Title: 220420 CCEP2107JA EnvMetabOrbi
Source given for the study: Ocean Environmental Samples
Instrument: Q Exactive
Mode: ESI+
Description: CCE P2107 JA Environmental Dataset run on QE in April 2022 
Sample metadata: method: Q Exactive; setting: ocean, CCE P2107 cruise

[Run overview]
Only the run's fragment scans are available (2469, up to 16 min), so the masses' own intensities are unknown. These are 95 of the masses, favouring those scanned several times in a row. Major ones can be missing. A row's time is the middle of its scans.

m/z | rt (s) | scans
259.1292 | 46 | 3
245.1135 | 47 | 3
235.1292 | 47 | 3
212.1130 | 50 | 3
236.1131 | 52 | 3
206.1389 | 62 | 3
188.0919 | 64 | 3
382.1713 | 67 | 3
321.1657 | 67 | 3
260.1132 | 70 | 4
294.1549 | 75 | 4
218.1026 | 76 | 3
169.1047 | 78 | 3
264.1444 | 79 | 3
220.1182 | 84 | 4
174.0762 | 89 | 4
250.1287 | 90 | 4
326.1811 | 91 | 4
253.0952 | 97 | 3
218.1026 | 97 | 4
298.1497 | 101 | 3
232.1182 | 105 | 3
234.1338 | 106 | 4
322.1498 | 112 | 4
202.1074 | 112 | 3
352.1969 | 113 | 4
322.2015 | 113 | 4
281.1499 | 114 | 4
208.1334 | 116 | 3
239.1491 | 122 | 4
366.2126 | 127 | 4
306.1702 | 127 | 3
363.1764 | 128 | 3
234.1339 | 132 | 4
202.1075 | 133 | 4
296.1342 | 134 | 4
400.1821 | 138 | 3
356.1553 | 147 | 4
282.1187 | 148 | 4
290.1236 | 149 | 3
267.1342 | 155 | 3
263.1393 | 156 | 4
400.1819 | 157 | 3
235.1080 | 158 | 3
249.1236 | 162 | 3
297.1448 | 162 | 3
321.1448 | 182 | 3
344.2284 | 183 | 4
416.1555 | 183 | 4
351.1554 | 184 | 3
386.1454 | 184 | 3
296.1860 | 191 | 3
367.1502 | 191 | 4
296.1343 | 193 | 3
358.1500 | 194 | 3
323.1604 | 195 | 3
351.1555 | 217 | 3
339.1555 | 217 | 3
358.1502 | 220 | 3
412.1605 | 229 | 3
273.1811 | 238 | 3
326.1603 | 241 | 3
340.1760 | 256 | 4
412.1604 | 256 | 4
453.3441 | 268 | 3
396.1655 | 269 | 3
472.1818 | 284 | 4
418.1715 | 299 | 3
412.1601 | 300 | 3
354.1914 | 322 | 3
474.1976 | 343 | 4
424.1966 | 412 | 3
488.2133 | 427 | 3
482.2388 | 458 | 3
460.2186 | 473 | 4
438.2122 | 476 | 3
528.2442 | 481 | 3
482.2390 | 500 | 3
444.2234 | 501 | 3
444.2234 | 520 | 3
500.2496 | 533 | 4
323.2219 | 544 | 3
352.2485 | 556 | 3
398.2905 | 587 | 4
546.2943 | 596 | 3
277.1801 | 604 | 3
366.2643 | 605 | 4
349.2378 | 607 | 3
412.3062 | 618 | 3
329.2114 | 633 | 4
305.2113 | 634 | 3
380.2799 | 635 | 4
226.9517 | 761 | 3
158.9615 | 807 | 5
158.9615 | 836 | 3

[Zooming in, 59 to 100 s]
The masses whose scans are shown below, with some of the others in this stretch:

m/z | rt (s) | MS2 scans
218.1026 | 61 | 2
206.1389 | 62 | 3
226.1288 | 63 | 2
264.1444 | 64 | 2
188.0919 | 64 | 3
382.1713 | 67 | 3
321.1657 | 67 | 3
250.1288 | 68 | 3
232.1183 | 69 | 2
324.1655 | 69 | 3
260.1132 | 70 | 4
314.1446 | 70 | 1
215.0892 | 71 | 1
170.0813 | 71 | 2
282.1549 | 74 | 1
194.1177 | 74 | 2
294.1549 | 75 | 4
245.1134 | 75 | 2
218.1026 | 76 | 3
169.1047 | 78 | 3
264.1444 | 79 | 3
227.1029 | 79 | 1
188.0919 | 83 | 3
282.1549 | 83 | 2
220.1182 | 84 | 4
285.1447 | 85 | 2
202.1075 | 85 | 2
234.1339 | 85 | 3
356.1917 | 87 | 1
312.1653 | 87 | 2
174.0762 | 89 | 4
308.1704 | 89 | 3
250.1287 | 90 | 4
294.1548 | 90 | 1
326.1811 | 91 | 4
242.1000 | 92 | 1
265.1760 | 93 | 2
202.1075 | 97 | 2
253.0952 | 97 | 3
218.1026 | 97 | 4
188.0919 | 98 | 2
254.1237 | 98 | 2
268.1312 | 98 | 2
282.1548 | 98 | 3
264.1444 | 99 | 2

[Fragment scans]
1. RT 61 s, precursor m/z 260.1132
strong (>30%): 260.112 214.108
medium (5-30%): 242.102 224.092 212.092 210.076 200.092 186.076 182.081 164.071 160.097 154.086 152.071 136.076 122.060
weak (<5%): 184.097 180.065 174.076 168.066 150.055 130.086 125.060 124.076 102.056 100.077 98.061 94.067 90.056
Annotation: C11H18NO6+; most likely C11H17NO6 as [M+H]+. No structure assigned. Class: Carboxylic acids and derivatives.
Peak assignments: m/z 122.060 C7H8NO+ (loss of C4H10O5) | m/z 124.076 C7H10NO+ (loss of C4H8O5) | m/z 125.060 C7H9O2+ (loss of C4H9NO4) | m/z 130.086 C6H12NO2+ (loss of C5H6O4) | m/z 136.076 C8H10NO+ (loss of C3H8O5) | m/z 150.055 C8H8NO2+ | m/z 152.071 C8H10NO2+ (loss of C3H8O4) | m/z 154.086 C8H12NO2+ (loss of C3H6O4) | m/z 160.097 C7H14NO3+ (loss of C4H4O3) | m/z 164.071 C9H10NO2+ | m/z 168.066 C8H10NO3+ (loss of C3H8O3) | m/z 174.076 C7H12NO4+ (loss of C4H6O2) | m/z 180.065 C9H10NO3+ | m/z 182.081 C9H12NO3+ (loss of C2H6O3) | m/z 184.097 C9H14NO3+ (loss of C2H4O3) | m/z 186.076 C8H12NO4+ (loss of C3H6O2) | m/z 200.092 C9H14NO4+ (loss of C2H4O2) | m/z 210.076 C10H12NO4+ | m/z 212.092 C10H14NO4+ (loss of CH4O2) | m/z 214.108 C10H16NO4+ (loss of CH2O2) | m/z 224.092 C11H14NO4+ (loss of 2 H2O) | m/z 242.102 C11H16NO5+ (loss of H2O) | m/z 260.112 precursor

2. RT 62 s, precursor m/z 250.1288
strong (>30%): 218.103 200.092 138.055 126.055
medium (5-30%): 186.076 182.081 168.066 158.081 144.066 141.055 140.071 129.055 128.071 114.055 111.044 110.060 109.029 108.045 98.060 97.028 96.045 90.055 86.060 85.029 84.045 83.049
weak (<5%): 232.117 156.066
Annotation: [M+H]+ of C10H19NO6; a weak lead is COC1OC(CO)C(OC)C(O)C1NC(C)=O or something close to it. Class: Organooxygen compounds.
Peak assignments: m/z 83.049 C5H7O+ (loss of C5H13NO5) | m/z 84.045 C4H6NO+ (loss of C6H14O5) | m/z 85.029 C4H5O2+ (loss of C6H15NO4) | m/z 86.060 C4H8NO+ (loss of C6H12O5) | m/z 90.055 C3H8NO2+ (loss of C7H12O4) | m/z 96.045 C5H6NO+ | m/z 97.028 C5H5O2+ | m/z 98.060 C5H8NO+ (loss of C5H12O5) | m/z 108.045 C6H6NO+ | m/z 109.029 C6H5O2+ | m/z 110.060 C6H8NO+ | m/z 111.044 C6H7O2+ | m/z 114.055 C5H8NO2+ (loss of C5H12O4) | m/z 126.055 C6H8NO2+ | m/z 128.071 C6H10NO2+ (loss of C4H10O4) | m/z 129.055 C6H9O3+ (loss of C4H11NO3) | m/z 138.055 C7H8NO2+ | m/z 140.071 C7H10NO2+ | m/z 141.055 C7H9O3+ | m/z 144.066 C6H10NO3+ (loss of C4H10O3) | m/z 156.066 C7H10NO3+ | m/z 158.081 C7H12NO3+ (loss of C3H8O3) | m/z 168.066 C8H10NO3+ | m/z 182.081 C9H12NO3+ | m/z 186.076 C8H12NO4+ | m/z 200.092 C9H14NO4+ | m/z 218.103 C9H16NO5+ (loss of CH4O)

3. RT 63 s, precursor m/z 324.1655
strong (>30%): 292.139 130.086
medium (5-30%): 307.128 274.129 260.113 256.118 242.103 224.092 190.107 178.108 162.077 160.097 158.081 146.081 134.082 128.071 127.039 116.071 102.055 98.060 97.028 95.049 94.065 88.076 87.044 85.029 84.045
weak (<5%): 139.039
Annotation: C13H26NO8+; most likely C13H25NO8 as [M+H]+. No structure assigned. Class: Organooxygen compounds.
Peak assignments: m/z 84.045 C4H6NO+ | m/z 85.029 C4H5O2+ | m/z 87.044 C4H7O2+ | m/z 88.076 C4H10NO+ | m/z 94.065 C6H8N+ | m/z 95.049 C6H7O+ | m/z 97.028 C5H5O2+ | m/z 98.060 C5H8NO+ | m/z 102.055 C4H8NO2+ | m/z 116.071 C5H10NO2+ | m/z 127.039 C6H7O3+ | m/z 128.071 C6H10NO2+ (loss of C7H16O6) | m/z 130.086 C6H12NO2+ (loss of C7H14O6) | m/z 134.082 C5H12NO3+ (loss of C8H14O5) | m/z 139.039 C7H7O3+ | m/z 146.081 C6H12NO3+ (loss of C7H14O5) | m/z 158.081 C7H12NO3+ (loss of C6H14O5) | m/z 160.097 C7H14NO3+ (loss of C6H12O5) | m/z 162.077 C6H12NO4+ (loss of C7H14O4) | m/z 178.108 C7H16NO4+ (loss of C6H10O4) | m/z 190.107 C8H16NO4+ (loss of C5H10O4) | m/z 224.092 C11H14NO4+ | m/z 242.103 C11H16NO5+ | m/z 256.118 C12H18NO5+ | m/z 260.113 C11H18NO6+ | m/z 274.129 C12H20NO6+ | m/z 292.139 C12H22NO7+ (loss of CH4O)

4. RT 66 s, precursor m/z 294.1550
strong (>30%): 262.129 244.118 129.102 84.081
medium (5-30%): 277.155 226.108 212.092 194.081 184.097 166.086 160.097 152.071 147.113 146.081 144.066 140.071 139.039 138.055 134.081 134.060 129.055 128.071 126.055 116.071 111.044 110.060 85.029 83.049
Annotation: C12H24NO7+; most likely C12H23NO7 as [M+H]+. No structure assigned. Class: Organooxygen compounds.
Peak assignments: m/z 83.049 C5H7O+ | m/z 84.081 C5H10N+ | m/z 85.029 C4H5O2+ | m/z 110.060 C6H8NO+ | m/z 111.044 C6H7O2+ | m/z 116.071 C5H10NO2+ (loss of C7H14O5) | m/z 126.055 C6H8NO2+ | m/z 128.071 C6H10NO2+ (loss of C6H14O5) | m/z 129.055 C6H9O3+ (loss of C6H15NO4) | m/z 134.060 C8H8NO+ | m/z 134.081 C5H12NO3+ (loss of C7H12O4) | m/z 138.055 C7H8NO2+ | m/z 139.039 C7H7O3+ | m/z 140.071 C7H10NO2+ | m/z 144.066 C6H10NO3+ (loss of C6H14O4) | m/z 146.081 C6H12NO3+ (loss of C6H12O4) | m/z 152.071 C8H10NO2+ | m/z 160.097 C7H14NO3+ (loss of C5H10O4) | m/z 166.086 C9H12NO2+ | m/z 184.097 C9H14NO3+ | m/z 194.081 C10H12NO3+ | m/z 212.092 C10H14NO4+ | m/z 226.108 C11H16NO4+ | m/z 244.118 C11H18NO5+ | m/z 262.129 C11H20NO6+ (loss of CH4O)

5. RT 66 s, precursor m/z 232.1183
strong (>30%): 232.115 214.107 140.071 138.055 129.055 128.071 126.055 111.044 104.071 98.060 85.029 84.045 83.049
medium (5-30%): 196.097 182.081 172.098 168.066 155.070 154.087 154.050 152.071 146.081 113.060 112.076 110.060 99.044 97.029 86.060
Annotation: Elutes with scan 2, and the two masses fit one molecule, C10H19NO6, as [M+H]+ there and [M+H-H2O]+ here. The ion is then C10H18NO5+.
Peak assignments: m/z 83.049 C5H7O+ (loss of C5H11NO4) | m/z 84.045 C4H6NO+ (loss of C6H12O4) | m/z 85.029 C4H5O2+ (loss of C6H13NO3) | m/z 86.060 C4H8NO+ (loss of C6H10O4) | m/z 97.029 C5H5O2+ (loss of C5H13NO3) | m/z 98.060 C5H8NO+ (loss of C5H10O4) | m/z 99.044 C5H7O2+ (loss of C5H11NO3) | m/z 104.071 C4H10NO2+ (loss of C6H8O3) | m/z 110.060 C6H8NO+ (loss of C4H10O4) | m/z 111.044 C6H7O2+ (loss of C4H11NO3) | m/z 112.076 C6H10NO+ (loss of C4H8O4) | m/z 113.060 C6H9O2+ (loss of C4H9NO3) | m/z 126.055 C6H8NO2+ (loss of C4H10O3) | m/z 128.071 C6H10NO2+ (loss of C4H8O3) | m/z 129.055 C6H9O3+ (loss of C4H9NO2) | m/z 138.055 C7H8NO2+ | m/z 140.071 C7H10NO2+ (loss of C3H8O3) | m/z 146.081 C6H12NO3+ (loss of C4H6O2) | m/z 152.071 C8H10NO2+ | m/z 154.050 C7H8NO3+ | m/z 154.087 C8H12NO2+ (loss of C2H6O3) | m/z 155.070 C8H11O3+ (loss of C2H7NO2) | m/z 168.066 C8H10NO3+ | m/z 172.098 C8H14NO3+ (loss of C2H4O2) | m/z 182.081 C9H12NO3+ | m/z 196.097 C10H14NO3+ (loss of 2 H2O) | m/z 214.107 C10H16NO4+ (loss of H2O)

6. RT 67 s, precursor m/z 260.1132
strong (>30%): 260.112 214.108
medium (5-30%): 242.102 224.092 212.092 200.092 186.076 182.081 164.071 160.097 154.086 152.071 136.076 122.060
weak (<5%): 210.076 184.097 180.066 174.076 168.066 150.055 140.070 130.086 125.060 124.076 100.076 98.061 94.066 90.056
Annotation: C11H18NO6+; most likely C11H17NO6 as [M+H]+. No structure assigned. Class: Carboxylic acids and derivatives.
Peak assignments: m/z 100.076 C5H10NO+ (loss of C6H8O5) | m/z 122.060 C7H8NO+ (loss of C4H10O5) | m/z 124.076 C7H10NO+ (loss of C4H8O5) | m/z 125.060 C7H9O2+ (loss of C4H9NO4) | m/z 130.086 C6H12NO2+ (loss of C5H6O4) | m/z 136.076 C8H10NO+ (loss of C3H8O5) | m/z 140.070 C7H10NO2+ (loss of C4H8O4) | m/z 150.055 C8H8NO2+ | m/z 152.071 C8H10NO2+ (loss of C3H8O4) | m/z 154.086 C8H12NO2+ (loss of C3H6O4) | m/z 160.097 C7H14NO3+ (loss of C4H4O3) | m/z 164.071 C9H10NO2+ | m/z 168.066 C8H10NO3+ (loss of C3H8O3) | m/z 174.076 C7H12NO4+ (loss of C4H6O2) | m/z 180.066 C9H10NO3+ | m/z 182.081 C9H12NO3+ (loss of C2H6O3) | m/z 184.097 C9H14NO3+ (loss of C2H4O3) | m/z 186.076 C8H12NO4+ (loss of C3H6O2) | m/z 200.092 C9H14NO4+ (loss of C2H4O2) | m/z 210.076 C10H12NO4+ | m/z 212.092 C10H14NO4+ (loss of CH4O2) | m/z 214.108 C10H16NO4+ (loss of CH2O2) | m/z 224.092 C11H14NO4+ (loss of 2 H2O) | m/z 242.102 C11H16NO5+ (loss of H2O) | m/z 260.112 precursor

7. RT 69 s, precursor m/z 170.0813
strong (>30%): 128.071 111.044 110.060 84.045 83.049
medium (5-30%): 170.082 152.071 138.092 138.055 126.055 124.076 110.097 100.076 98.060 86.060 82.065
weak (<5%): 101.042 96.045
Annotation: The ion is C8H12NO3+. Possibly formed in the source.
Peak assignments: m/z 82.065 C5H8N+ (loss of C3H4O3) | m/z 83.049 C5H7O+ (loss of C3H5NO2) | m/z 84.045 C4H6NO+ (loss of C4H6O2) | m/z 86.060 C4H8NO+ (loss of C4H4O2) | m/z 96.045 C5H6NO+ (loss of C3H6O2) | m/z 98.060 C5H8NO+ (loss of C3H4O2) | m/z 100.076 C5H10NO+ (loss of C3H2O2) | m/z 110.060 C6H8NO+ (loss of C2H4O2) | m/z 111.044 C6H7O2+ (loss of C2H5NO) | m/z 124.076 C7H10NO+ (loss of CH2O2) | m/z 126.055 C6H8NO2+ (loss of C2H4O) | m/z 128.071 C6H10NO2+ (loss of C2H2O) | m/z 138.055 C7H8NO2+ (loss of CH4O) | m/z 152.071 C8H10NO2+ (loss of H2O) | m/z 170.082 precursor

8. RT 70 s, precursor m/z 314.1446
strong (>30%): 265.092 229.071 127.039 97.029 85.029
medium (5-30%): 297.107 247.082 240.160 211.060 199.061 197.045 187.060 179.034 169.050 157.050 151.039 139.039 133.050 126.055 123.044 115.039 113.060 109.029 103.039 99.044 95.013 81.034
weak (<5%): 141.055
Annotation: [M+NH4]+ of C11H20O9; a weak lead is COC(=O)C1(OC)CC(O)C(O)C(C(O)C(O)CO)O1 or something close to it.
Chance of each structure for C11H20O9 [M+NH4]+: 20% COC(=O)C1(OC)CC(O)C(O)C(C(O)C(O)CO)O1 | 80% other
Peak assignments: m/z 81.034 C5H5O+ | m/z 85.029 C4H5O2+ | m/z 95.013 C5H3O2+ | m/z 97.029 C5H5O2+ | m/z 99.044 C5H7O2+ | m/z 103.039 C4H7O3+ | m/z 109.029 C6H5O2+ | m/z 113.060 C6H9O2+ | m/z 115.039 C5H7O3+ | m/z 123.044 C7H7O2+ | m/z 127.039 C6H7O3+ | m/z 133.050 C5H9O4+ (loss of C6H15NO5) | m/z 139.039 C7H7O3+ | m/z 141.055 C7H9O3+ | m/z 151.039 C8H7O3+ | m/z 157.050 C7H9O4+ | m/z 169.050 C8H9O4+ | m/z 187.060 C8H11O5+ | m/z 197.045 C9H9O5+ | m/z 199.061 C9H11O5+ | m/z 211.060 C10H11O5+ | m/z 229.071 C10H13O6+ | m/z 247.082 C10H15O7+ | m/z 265.092 C10H17O8+

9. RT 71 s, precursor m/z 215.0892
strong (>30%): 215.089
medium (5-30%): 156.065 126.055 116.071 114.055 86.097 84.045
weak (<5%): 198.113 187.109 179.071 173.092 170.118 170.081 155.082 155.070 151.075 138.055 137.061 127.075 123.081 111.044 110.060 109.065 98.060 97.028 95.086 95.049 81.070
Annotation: Low-mass fragments fit 173.092 C7H13N2O3+, 170.081 C8H12NO3+, 156.065 C7H10NO3+, 155.082 C7H11N2O2+, 138.055 C7H8NO2+, 110.060 C6H8NO+, 98.060 C5H8NO+, 84.045 C4H6NO+. Commonly read as 84.045 (glutamate or glutamine fragment), though other structures fit.

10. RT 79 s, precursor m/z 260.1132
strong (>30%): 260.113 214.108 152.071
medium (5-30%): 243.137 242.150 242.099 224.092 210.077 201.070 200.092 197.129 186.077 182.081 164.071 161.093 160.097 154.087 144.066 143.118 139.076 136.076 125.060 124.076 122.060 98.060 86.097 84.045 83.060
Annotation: C11H18NO6+; most likely C11H17NO6 as [M+H]+. No structure assigned.
Peak assignments: m/z 84.045 C4H6NO+ (loss of C7H12O5) | m/z 86.097 C5H12N+ (loss of C6H6O6) | m/z 98.060 C5H8NO+ (loss of C6H10O5) | m/z 122.060 C7H8NO+ (loss of C4H10O5) | m/z 124.076 C7H10NO+ (loss of C4H8O5) | m/z 125.060 C7H9O2+ (loss of C4H9NO4) | m/z 136.076 C8H10NO+ (loss of C3H8O5) | m/z 139.076 C8H11O2+ (loss of C3H7NO4) | m/z 144.066 C6H10NO3+ (loss of C5H8O3) | m/z 152.071 C8H10NO2+ (loss of C3H8O4) | m/z 154.087 C8H12NO2+ (loss of C3H6O4) | m/z 160.097 C7H14NO3+ (loss of C4H4O3) | m/z 164.071 C9H10NO2+ | m/z 182.081 C9H12NO3+ (loss of C2H6O3) | m/z 186.077 C8H12NO4+ (loss of C3H6O2) | m/z 200.092 C9H14NO4+ (loss of C2H4O2) | m/z 210.077 C10H12NO4+ | m/z 214.108 C10H16NO4+ (loss of CH2O2) | m/z 224.092 C11H14NO4+ (loss of 2 H2O) | m/z 260.113 precursor

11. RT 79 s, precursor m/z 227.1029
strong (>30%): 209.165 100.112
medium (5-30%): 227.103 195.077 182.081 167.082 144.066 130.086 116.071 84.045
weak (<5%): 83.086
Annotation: C10H15N2O4+; most likely C10H14N2O4 as [M+H]+. No structure assigned.

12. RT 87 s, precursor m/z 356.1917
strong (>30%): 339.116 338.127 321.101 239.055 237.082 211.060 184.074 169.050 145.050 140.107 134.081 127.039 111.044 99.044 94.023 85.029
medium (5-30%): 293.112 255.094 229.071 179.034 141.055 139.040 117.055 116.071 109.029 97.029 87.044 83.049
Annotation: Low-mass fragments fit 145.050 C6H9O4+, 141.055 C7H9O3+, 140.107 C8H14NO+, 139.040 C7H7O3+, 134.081 C5H12NO3+, 127.039 C6H7O3+, 117.055 C5H9O3+, 116.071 C5H10NO2+, 111.044 C6H7O2+, 109.029 C6H5O2+, 99.044 C5H7O2+, 97.029 C5H5O2+, 87.044 C4H7O2+, 85.029 C4H5O2+, 83.049 C5H7O+.

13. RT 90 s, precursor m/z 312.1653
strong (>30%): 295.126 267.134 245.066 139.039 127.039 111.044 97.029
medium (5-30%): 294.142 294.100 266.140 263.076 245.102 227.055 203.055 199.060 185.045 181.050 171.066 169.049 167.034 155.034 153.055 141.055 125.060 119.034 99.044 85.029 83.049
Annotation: Tentative composition C12H26NO8+. Another ion of the same compound would help confirm this.
Peak assignments: m/z 83.049 C5H7O+ | m/z 85.029 C4H5O2+ | m/z 97.029 C5H5O2+ | m/z 99.044 C5H7O2+ | m/z 111.044 C6H7O2+ | m/z 119.034 C4H7O4+ (loss of C8H19NO4) | m/z 125.060 C7H9O2+ | m/z 127.039 C6H7O3+ | m/z 139.039 C7H7O3+ | m/z 141.055 C7H9O3+ | m/z 153.055 C8H9O3+ | m/z 155.034 C7H7O4+ | m/z 167.034 C8H7O4+ | m/z 169.049 C8H9O4+ | m/z 171.066 C8H11O4+ | m/z 181.050 C9H9O4+ | m/z 199.060 C9H11O5+ | m/z 245.102 C11H17O6+

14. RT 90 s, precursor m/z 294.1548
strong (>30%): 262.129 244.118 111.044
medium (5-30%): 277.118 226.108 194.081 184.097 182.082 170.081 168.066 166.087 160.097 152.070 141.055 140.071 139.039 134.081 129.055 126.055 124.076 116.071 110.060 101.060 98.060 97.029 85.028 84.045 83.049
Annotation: C12H24NO7+; most likely C12H23NO7 as [M+H]+. No structure assigned.
Peak assignments: m/z 83.049 C5H7O+ | m/z 84.045 C4H6NO+ | m/z 85.028 C4H5O2+ | m/z 97.029 C5H5O2+ | m/z 98.060 C5H8NO+ (loss of C7H16O6) | m/z 101.060 C5H9O2+ (loss of C7H15NO5) | m/z 110.060 C6H8NO+ | m/z 111.044 C6H7O2+ | m/z 116.071 C5H10NO2+ (loss of C7H14O5) | m/z 124.076 C7H10NO+ | m/z 126.055 C6H8NO2+ | m/z 129.055 C6H9O3+ (loss of C6H15NO4) | m/z 134.081 C5H12NO3+ (loss of C7H12O4) | m/z 139.039 C7H7O3+ | m/z 140.071 C7H10NO2+ | m/z 141.055 C7H9O3+ | m/z 152.070 C8H10NO2+ | m/z 160.097 C7H14NO3+ (loss of C5H10O4) | m/z 166.087 C9H12NO2+ | m/z 182.082 C9H12NO3+ | m/z 184.097 C9H14NO3+ | m/z 194.081 C10H12NO3+ | m/z 226.108 C11H16NO4+ | m/z 244.118 C11H18NO5+ | m/z 262.129 C11H20NO6+ (loss of CH4O)

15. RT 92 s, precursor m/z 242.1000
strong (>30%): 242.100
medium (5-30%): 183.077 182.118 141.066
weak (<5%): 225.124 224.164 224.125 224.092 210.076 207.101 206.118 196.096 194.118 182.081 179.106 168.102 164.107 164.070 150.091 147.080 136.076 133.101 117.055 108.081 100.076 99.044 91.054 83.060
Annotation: The ion is C9H17NNaO5+. Another ion of the same compound would help confirm this.

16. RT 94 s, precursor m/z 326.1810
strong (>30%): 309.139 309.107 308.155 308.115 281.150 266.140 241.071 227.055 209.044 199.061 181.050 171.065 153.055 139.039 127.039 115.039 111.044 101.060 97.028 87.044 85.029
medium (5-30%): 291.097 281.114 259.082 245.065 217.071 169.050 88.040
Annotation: Tentative composition C13H28NO8+. The call may need more than this one scan.
Chance of each structure for C13H27NO8 [M+H]+: 35% NC(=O)OCCOCCOCCOCCOCCOCCO | 65% other
Peak assignments: m/z 85.029 C4H5O2+ | m/z 87.044 C4H7O2+ | m/z 88.040 C3H6NO2+ | m/z 97.028 C5H5O2+ | m/z 101.060 C5H9O2+ | m/z 111.044 C6H7O2+ | m/z 115.039 C5H7O3+ | m/z 127.039 C6H7O3+ | m/z 139.039 C7H7O3+ | m/z 153.055 C8H9O3+ | m/z 169.050 C8H9O4+ | m/z 171.065 C8H11O4+

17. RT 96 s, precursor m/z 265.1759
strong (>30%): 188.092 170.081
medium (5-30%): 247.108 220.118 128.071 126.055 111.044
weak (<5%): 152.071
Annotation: C11H25N2O5+; most likely C11H21NO5 as [M+NH4]+. No structure assigned.
Peak assignments: m/z 111.044 C6H7O2+ | m/z 126.055 C6H8NO2+ | m/z 128.071 C6H10NO2+ | m/z 152.071 C8H10NO2+ | m/z 170.081 C8H12NO3+ | m/z 188.092 C8H14NO4+ | m/z 220.118 C9H18NO5+ (loss of C2H7N)

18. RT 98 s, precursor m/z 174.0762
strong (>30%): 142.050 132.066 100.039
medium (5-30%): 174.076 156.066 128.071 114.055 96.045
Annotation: C7H12NO4+; most likely C7H11NO4 as [M+H]+. No structure assigned.
Peak assignments: m/z 96.045 C5H6NO+ (loss of C2H6O3) | m/z 100.039 C4H6NO2+ (loss of C3H6O2) | m/z 114.055 C5H8NO2+ (loss of C2H4O2) | m/z 128.071 C6H10NO2+ (loss of CH2O2) | m/z 132.066 C5H10NO3+ (loss of C2H2O) | m/z 142.050 C6H8NO3+ (loss of CH4O) | m/z 156.066 C7H10NO3+ (loss of H2O) | m/z 174.076 precursor

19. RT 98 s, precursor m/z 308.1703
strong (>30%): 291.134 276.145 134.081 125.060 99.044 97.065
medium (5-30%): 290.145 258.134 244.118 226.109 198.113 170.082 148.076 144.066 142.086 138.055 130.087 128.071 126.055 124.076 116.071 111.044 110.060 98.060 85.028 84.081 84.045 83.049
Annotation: Neutral losses: CH4O to 276.145. Low-mass fragments fit 144.066 C6H10NO3+, 142.086 C7H12NO2+, 134.081 C5H12NO3+, 130.087 C6H12NO2+, 128.071 C6H10NO2+, 116.071 C5H10NO2+, 99.044 C5H7O2+, 98.060 C5H8NO+, 97.065 C6H9O+, 85.028 C4H5O2+, 84.081 C5H10N+, 84.045 C4H6NO+, 83.049 C5H7O+. Commonly read as 84.045 (glutamate or glutamine fragment), though other structures fit.

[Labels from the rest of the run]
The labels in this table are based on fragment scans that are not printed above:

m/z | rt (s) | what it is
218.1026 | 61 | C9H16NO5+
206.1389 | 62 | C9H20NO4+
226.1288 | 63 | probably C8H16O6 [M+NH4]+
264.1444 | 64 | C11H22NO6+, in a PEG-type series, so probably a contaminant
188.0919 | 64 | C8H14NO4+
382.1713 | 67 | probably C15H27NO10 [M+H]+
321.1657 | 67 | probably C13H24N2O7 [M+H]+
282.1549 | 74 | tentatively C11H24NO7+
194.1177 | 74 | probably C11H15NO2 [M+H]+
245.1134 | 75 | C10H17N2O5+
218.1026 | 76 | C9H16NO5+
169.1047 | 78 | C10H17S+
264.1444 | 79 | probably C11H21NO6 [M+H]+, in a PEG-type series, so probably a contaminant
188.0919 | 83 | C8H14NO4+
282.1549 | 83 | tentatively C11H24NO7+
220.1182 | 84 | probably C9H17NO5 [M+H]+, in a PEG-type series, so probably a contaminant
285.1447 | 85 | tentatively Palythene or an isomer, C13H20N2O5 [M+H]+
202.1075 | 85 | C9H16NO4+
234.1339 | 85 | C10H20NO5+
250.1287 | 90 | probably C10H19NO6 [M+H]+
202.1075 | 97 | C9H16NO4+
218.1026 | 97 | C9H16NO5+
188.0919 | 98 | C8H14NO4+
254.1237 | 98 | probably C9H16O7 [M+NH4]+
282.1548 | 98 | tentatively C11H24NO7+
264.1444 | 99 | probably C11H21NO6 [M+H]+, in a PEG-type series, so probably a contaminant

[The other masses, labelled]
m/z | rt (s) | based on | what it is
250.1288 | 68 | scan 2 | tentatively COC1OC(CO)C(OC)C(O)C1NC(C)=O or an isomer, C10H19NO6 [M+H]+
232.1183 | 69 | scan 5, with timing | probably [M+H-H2O]+ of the molecule that gives 250.1288 (tentatively COC1OC(CO)C(OC)C(O)C1NC(C)=O or an isomer)
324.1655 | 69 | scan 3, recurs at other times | probably C13H25NO8 [M+H]+ (perhaps background, or a peak's tail)
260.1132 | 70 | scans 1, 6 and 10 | probably C11H17NO6 [M+H]+
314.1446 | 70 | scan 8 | tentatively COC(=O)C1(OC)CC(O)C(O)C(C(O)C(O)CO)O1 or an isomer, C11H20O9 [M+NH4]+
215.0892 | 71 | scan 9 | not assigned
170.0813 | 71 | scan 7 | C8H12NO3+
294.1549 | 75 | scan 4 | probably C12H23NO7 [M+H]+
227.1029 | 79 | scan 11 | probably C10H14N2O4 [M+H]+
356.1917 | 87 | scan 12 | not assigned
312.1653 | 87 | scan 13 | tentatively C12H26NO8+
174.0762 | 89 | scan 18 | probably C7H11NO4 [M+H]+
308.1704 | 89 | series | probably a PEG-type polymer or detergent, one of a series 44.026 Da apart in neutral mass
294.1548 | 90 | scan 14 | probably C12H23NO7 [M+H]+
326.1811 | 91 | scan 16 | tentatively C13H28NO8+
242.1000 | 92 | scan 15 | probably C9H17NNaO5+
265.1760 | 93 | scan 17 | probably C11H21NO5 [M+NH4]+
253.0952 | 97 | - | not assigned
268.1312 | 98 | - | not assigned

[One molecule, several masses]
- At 68 s, 2 masses probably come from one molecule, tentatively COC1OC(CO)C(OC)C(O)C1NC(C)=O or an isomer (C10H19NO6): 250.1288 [M+H]+ and 232.1183 [M+H-H2O]+.